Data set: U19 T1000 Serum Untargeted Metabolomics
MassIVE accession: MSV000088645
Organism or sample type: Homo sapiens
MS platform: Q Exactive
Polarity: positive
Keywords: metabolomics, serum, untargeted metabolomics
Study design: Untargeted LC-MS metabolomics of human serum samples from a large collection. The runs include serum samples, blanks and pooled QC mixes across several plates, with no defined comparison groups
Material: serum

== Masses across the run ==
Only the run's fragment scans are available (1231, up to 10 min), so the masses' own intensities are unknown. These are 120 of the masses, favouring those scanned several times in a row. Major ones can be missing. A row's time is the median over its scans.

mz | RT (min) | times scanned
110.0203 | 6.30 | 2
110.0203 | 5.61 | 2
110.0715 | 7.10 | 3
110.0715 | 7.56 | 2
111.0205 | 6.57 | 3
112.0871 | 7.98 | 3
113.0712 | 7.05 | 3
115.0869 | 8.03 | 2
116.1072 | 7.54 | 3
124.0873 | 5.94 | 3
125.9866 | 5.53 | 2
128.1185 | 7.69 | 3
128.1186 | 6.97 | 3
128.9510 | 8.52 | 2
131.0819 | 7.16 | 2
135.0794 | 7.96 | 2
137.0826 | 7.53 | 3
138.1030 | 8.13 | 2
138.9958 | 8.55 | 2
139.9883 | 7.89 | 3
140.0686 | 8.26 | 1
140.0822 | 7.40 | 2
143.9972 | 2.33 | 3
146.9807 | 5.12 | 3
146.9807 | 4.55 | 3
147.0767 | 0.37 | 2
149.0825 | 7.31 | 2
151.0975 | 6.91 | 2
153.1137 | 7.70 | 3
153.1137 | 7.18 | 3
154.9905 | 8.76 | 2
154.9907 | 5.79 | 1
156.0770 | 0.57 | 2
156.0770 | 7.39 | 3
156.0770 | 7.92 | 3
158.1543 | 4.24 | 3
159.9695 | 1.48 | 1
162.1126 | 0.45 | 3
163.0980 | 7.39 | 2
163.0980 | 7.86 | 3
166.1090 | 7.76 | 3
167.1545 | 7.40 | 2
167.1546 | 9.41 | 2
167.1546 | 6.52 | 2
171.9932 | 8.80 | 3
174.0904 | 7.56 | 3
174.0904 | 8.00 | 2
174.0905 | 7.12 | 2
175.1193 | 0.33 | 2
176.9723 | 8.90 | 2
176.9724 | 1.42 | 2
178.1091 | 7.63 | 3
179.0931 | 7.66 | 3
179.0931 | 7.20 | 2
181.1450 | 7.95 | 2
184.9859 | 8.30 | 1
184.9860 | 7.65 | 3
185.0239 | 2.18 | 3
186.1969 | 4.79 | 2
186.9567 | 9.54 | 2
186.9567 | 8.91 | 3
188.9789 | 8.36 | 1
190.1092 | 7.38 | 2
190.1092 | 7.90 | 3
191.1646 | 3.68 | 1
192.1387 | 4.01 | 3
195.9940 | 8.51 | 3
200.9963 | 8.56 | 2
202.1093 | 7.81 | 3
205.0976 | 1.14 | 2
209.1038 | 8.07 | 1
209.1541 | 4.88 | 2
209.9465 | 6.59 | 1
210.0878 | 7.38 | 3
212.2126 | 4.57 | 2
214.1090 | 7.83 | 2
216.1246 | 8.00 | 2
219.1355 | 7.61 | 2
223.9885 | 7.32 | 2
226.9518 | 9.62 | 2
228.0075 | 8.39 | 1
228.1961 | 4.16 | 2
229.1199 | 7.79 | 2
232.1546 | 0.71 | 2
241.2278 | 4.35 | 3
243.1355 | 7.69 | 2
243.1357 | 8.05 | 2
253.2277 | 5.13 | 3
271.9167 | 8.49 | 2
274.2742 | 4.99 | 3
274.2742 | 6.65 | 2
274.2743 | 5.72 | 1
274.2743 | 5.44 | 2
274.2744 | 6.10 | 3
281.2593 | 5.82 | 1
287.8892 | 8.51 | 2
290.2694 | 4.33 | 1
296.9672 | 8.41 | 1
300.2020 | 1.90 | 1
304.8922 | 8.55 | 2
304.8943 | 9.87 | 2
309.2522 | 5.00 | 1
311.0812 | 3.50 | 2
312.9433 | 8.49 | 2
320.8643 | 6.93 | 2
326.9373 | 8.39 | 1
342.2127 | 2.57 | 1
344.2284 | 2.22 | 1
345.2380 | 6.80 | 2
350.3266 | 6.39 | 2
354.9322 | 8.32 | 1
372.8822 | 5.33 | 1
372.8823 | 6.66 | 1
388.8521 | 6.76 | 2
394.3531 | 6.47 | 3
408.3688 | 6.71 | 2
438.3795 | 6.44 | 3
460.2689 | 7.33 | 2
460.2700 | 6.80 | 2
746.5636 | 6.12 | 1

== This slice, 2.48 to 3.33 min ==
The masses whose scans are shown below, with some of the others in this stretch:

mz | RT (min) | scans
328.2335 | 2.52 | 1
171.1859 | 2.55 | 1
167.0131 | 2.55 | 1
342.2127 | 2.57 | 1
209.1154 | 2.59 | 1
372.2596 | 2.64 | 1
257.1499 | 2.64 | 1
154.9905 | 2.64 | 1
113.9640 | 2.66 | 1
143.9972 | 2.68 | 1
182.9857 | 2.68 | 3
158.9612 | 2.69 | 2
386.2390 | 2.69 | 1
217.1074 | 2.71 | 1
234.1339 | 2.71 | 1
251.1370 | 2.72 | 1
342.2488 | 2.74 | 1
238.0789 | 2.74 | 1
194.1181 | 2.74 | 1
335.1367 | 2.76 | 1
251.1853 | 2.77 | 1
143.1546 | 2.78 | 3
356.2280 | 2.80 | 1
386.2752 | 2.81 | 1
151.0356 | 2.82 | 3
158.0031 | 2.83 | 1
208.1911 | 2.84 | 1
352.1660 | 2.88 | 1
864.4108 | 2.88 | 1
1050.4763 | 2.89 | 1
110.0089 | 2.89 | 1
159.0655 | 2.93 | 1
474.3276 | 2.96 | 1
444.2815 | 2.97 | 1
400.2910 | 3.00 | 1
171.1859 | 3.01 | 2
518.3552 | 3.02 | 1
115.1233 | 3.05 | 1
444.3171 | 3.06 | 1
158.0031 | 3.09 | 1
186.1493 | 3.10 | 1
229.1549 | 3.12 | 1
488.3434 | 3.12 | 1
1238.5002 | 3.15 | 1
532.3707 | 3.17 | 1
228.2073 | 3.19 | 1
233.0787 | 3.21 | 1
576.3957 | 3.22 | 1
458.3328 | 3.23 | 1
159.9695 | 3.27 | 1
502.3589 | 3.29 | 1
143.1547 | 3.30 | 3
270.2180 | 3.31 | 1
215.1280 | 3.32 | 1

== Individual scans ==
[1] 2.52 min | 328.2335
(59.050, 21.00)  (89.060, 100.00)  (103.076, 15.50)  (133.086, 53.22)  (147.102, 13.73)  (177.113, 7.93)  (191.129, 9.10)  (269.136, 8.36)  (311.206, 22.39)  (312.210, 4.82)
Mass differences fit NH3 to 311.206. Assigned product ions: 133.086 C6H13O3+, 89.060 C4H9O2+. [M+NH4]+ of C14H30O7; best candidate, uncertain: COCCOCCOCCOCCOCCOCCOC. Estimated probability 0.59. Class: Organooxygen compounds.
Ranked candidates for C14H30O7 [M+NH4]+:
- COCCOCCOCCOCCOCCOCCOC 0.59
- something else 0.41

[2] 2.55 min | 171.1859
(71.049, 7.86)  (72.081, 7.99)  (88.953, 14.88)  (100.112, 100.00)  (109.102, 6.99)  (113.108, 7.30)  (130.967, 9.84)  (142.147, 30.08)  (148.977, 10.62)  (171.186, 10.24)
Assigned ions: 113.108 C6H13N2+, 100.112 C6H14N+, 72.081 C4H10N+. Likely formula C10H22N2 ([M+H]+, ion C10H23N2+). Estimated probability 0.86.

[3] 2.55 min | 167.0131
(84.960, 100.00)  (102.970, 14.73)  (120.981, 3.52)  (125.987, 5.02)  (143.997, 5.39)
Likely inorganic or metal-containing ion. Estimated probability 0.80.

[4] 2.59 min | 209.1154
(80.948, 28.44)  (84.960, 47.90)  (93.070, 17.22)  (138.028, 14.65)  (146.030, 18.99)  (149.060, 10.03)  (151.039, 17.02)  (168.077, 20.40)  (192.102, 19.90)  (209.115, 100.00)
Tentative composition C10H18NaO3+. This spectrum alone may not be enough to confirm it.

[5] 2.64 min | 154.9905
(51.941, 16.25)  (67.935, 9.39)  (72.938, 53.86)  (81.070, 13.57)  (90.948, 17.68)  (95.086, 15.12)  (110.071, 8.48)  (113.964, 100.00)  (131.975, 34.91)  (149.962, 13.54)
Likely inorganic or metal-containing ion. Estimated probability 0.80.

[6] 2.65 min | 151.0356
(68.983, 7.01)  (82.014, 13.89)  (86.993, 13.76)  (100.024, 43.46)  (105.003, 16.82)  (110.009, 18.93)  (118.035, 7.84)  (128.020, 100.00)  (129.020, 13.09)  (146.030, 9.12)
Probably not a sample metabolite as such: magnesium adduct ion, MgC5H7N2O2+. Estimated probability 0.79.

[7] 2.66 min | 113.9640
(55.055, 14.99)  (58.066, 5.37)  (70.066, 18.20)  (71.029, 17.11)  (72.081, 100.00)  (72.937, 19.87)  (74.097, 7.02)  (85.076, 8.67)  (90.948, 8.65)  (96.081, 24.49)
No annotation.

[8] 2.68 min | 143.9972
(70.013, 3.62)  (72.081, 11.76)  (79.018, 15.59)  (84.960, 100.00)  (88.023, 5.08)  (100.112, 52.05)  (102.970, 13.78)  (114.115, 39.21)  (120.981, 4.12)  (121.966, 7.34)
Low-mass fragments fit 79.018 C5H3O+.

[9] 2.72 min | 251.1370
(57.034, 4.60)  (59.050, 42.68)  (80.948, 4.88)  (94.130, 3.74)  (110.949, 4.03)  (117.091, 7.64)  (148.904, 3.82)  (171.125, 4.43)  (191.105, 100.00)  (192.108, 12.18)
Low-mass fragments fit 117.091 C6H13O2+, 59.050 C3H7O+.

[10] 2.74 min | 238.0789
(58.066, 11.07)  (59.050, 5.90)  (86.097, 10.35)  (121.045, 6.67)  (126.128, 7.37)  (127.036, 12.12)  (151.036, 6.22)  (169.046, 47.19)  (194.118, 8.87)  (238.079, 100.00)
Tentative composition C11H10F2N3O+. This spectrum alone may not be enough to confirm it. Estimated probability 0.76.
Ranked candidates for C11H9F2N3O [M+H]+:
- Fc1ccc(C2(Cn3cncn3)CO2)c(F)c1 0.35
- something else 0.65

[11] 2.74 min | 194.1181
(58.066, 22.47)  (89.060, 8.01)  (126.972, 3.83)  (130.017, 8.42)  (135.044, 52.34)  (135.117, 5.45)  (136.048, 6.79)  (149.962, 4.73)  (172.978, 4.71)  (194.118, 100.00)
Mass differences fit C3H9N to 135.044. Assigned ions: 135.117 C10H15+, 135.044 C8H7O2+, 58.066 C3H8N+. Tentative composition C11H16NO2+. Estimated probability 0.62.
Ranked candidates:
- (3-carboxyphenyl)methyl-trimethylazanium, C[N+](C)(C)Cc1cccc(C(=O)O)c1 as [M]+ 0.34
- (4-carboxyphenyl)methyl-trimethylazanium, C[N+](C)(C)Cc1ccc(C(=O)O)cc1 as [M]+ 0.12
- 1,3-Benzodioxolylbutanamine, CCC(N)Cc1ccc2c(c1)OCO2 as [M+H]+ 0.05
- something else 0.49

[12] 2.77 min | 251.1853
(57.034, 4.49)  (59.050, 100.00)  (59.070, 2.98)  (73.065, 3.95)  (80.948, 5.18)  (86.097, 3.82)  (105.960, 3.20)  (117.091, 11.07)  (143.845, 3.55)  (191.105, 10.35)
Assigned product ions: 117.091 C6H13O2+, 59.050 C3H7O+, 57.034 C3H5O+. [M+H]+ of C12H26O5; best candidate, uncertain: Tetrapropylene glycol, CC(O)COC(C)COC(C)COC(C)CO. Estimated probability 0.50. Class: Organooxygen compounds.
Ranked candidates for C12H26O5 [M+H]+:
- Tetrapropylene glycol, CC(O)COC(C)COC(C)COC(C)CO 0.50
- CC(O)COC(C)COCC(C)OCC(C)O 0.06
- 1-[2-[2-(2-hydroxypropoxy)propoxy]propoxy]propan-2-ol, CC(O)COCC(C)OCC(C)OCC(C)O 0.05
- CC(O)COCC(C)OC(C)COCC(C)O 0.05
- 3-[3-[3-(3-hydroxypropoxy)propoxy]propoxy]propan-1-ol, OCCCOCCCOCCCOCCCO 0.05
- something else 0.29

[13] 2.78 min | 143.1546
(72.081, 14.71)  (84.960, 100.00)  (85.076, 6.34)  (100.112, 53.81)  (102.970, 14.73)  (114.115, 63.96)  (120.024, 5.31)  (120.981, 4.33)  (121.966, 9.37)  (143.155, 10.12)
Peaks explained: 100.112 C6H14N+, 85.076 C4H9N2+, 72.081 C4H10N+. Likely formula C8H18N2 ([M+H]+, ion C8H19N2+). Estimated probability 0.75.

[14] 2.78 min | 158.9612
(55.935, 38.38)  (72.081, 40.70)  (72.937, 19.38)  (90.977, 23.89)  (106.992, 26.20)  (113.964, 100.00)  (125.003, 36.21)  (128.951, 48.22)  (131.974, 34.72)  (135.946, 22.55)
Likely inorganic or metal-containing ion. Estimated probability 0.80.

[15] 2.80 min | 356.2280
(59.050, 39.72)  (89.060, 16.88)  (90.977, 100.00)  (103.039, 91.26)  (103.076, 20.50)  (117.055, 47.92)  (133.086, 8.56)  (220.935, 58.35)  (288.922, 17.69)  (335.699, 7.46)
Low-mass fragments fit 117.055 C5H9O3+, 103.076 C5H11O2+, 103.039 C4H7O3+, 89.060 C4H9O2+, 59.050 C3H7O+.

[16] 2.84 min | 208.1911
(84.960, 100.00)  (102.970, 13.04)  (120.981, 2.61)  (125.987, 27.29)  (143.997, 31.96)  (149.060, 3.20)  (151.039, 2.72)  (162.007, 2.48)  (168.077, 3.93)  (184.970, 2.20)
Tentative composition C10H26NO3+. This spectrum alone may not be enough to confirm it. Much of the strong signal is not assigned to this ion.

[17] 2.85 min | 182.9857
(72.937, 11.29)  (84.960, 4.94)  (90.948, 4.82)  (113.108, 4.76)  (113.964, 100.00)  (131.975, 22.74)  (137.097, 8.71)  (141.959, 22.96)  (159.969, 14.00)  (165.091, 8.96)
Likely inorganic or metal-containing ion. Estimated probability 0.80.

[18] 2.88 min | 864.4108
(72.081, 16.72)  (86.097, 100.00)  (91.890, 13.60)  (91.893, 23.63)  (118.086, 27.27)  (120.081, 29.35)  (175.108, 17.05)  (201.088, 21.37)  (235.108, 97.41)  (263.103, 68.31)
Peaks explained: 263.103 C13H15N2O4+, 235.108 C12H15N2O3+, 120.081 C8H10N+, 86.097 C5H12N+. Likely formula C38H57N9O14 ([M+H]+, ion C38H58N9O14+). Estimated probability 0.74.
Ranked candidates for C38H57N9O14 [M+H]+:
- CC(C)CC(NC(=O)C(Cc1ccccc1)NC(=O)C(N)CC(=O)O)C(=O)NC(C)C(=O)NC(CCC(=O)O)C(=O)NCC(=O)NCC(=O)NCC(=O)NC(C(=O)O)C(C)C (in silico) 0.17
- something else 0.83

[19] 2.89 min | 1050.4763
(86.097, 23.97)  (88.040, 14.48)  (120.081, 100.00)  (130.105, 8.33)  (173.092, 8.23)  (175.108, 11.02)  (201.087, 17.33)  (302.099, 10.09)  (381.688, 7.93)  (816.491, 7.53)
Low-mass fragments fit 173.092 C7H13N2O3+, 120.081 C8H10N+, 88.040 C3H6NO2+, 86.097 C5H12N+.

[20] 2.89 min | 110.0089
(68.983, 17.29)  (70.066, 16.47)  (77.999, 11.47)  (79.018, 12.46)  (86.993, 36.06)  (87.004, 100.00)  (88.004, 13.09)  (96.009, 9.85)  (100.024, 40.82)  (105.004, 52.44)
Probably not a sample metabolite as such: magnesium adduct ion, MgC3H4NO2+. Estimated probability 0.94.

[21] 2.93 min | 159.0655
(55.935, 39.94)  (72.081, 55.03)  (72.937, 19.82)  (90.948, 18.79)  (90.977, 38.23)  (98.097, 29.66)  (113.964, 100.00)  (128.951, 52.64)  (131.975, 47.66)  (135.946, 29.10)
The ion is C7H11O4+. A better scan would help confirm this. Much of the strong signal is not assigned to this ion.

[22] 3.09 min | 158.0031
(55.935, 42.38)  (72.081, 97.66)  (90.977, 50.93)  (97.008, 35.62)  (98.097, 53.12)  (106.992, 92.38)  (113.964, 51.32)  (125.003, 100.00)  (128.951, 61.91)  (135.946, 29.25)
Unassigned.

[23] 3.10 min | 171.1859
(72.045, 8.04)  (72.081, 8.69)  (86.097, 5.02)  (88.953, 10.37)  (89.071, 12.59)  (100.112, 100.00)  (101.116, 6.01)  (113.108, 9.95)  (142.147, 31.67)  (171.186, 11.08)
Fragments: 113.108 C6H13N2+, 100.112 C6H14N+, 86.097 C5H12N+, 72.081 C4H10N+. Likely formula C10H22N2 ([M+H]+, ion C10H23N2+). Estimated probability 0.89.
Ranked candidates for C10H22N2 [M+H]+:
- N,N,N',N'-tetraethylethene-1,2-diamine, CCN(C=CN(CC)CC)CC 0.17
- something else 0.83

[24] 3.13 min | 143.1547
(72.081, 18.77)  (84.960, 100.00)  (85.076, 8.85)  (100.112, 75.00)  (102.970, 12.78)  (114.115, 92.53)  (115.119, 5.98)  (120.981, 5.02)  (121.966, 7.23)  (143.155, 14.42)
Fragments: 100.112 C6H14N+, 72.081 C4H10N+. Likely formula C8H18N2 ([M+H]+, ion C8H19N2+). Estimated probability 0.75.

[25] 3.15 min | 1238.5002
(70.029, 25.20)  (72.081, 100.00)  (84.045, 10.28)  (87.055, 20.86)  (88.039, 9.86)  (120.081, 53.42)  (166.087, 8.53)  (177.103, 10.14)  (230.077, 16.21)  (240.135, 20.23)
Low-mass fragments fit 120.081 C8H10N+, 87.055 C3H7N2O+, 84.045 C4H6NO+, 72.081 C4H10N+, 70.029 C3H4NO+.

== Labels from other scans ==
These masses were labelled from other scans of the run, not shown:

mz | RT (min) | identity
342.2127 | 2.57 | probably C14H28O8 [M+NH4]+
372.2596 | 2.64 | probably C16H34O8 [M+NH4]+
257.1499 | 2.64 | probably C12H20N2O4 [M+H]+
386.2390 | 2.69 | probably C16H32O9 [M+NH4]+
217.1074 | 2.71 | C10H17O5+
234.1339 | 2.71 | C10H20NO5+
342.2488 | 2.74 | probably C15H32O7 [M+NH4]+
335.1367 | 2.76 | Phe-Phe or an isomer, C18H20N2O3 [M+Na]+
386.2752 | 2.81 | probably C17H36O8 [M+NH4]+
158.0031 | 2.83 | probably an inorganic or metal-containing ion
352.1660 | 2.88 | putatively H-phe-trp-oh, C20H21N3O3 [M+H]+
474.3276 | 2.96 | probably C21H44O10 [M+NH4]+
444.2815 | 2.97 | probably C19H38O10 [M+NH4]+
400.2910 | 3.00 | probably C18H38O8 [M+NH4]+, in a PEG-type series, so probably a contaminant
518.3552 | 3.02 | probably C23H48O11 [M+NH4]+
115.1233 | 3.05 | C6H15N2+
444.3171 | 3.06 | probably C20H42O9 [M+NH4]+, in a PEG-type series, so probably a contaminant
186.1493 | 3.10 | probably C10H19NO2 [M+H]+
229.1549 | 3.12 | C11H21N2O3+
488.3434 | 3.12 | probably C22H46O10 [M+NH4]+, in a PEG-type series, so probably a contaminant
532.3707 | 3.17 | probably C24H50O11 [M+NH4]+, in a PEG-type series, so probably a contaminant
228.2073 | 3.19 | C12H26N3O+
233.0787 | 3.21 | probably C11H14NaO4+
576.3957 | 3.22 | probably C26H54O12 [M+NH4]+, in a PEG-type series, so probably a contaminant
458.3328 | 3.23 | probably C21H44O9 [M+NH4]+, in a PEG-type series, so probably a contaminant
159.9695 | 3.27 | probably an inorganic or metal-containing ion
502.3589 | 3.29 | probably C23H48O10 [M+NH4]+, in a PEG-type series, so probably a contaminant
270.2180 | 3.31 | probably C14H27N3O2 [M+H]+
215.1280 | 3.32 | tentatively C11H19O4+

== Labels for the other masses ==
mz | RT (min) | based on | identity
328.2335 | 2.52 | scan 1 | tentatively COCCOCCOCCOCCOCCOCCOC, C14H30O7 [M+NH4]+, usually a lab contaminant
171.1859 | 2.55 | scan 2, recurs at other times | probably C10H22N2 [M+H]+ (perhaps background, or a peak's tail)
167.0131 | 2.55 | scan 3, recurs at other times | probably an inorganic or metal-containing ion (perhaps background, or a peak's tail)
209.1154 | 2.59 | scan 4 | tentatively C10H18NaO3+
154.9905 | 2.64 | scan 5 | probably an inorganic or metal-containing ion
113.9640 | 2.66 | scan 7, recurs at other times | unlabelled (perhaps background, or a peak's tail)
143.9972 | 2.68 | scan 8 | unlabelled
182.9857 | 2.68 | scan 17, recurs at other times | probably an inorganic or metal-containing ion (perhaps background, or a peak's tail)
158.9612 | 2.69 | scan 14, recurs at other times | probably an inorganic or metal-containing ion (perhaps background, or a peak's tail)
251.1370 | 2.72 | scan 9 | unlabelled
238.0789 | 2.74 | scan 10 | tentatively C11H10F2N3O+
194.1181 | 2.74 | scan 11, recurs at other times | tentatively C11H16NO2+ (perhaps background, or a peak's tail)
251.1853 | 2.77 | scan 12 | tentatively Tetrapropylene glycol, C12H26O5 [M+H]+, usually a lab contaminant
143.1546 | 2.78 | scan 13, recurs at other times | probably C8H18N2 [M+H]+ (perhaps background, or a peak's tail)
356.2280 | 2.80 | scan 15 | unlabelled
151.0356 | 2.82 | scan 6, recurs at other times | probably a magnesium adduct ion (perhaps background, or a peak's tail)
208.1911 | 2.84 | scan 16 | tentatively C10H26NO3+ (the spectrum may be mixed)
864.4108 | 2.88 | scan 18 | probably C38H57N9O14 [M+H]+
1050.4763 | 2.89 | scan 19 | unlabelled
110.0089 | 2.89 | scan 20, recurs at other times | probably a magnesium adduct ion (perhaps background, or a peak's tail)
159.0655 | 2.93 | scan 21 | probably C7H11O4+ (the spectrum may be mixed)
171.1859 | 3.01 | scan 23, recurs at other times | probably C10H22N2 [M+H]+ (perhaps background, or a peak's tail)
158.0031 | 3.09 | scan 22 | unlabelled
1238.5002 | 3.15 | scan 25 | unlabelled
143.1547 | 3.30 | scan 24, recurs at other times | probably C8H18N2 [M+H]+ (perhaps background, or a peak's tail)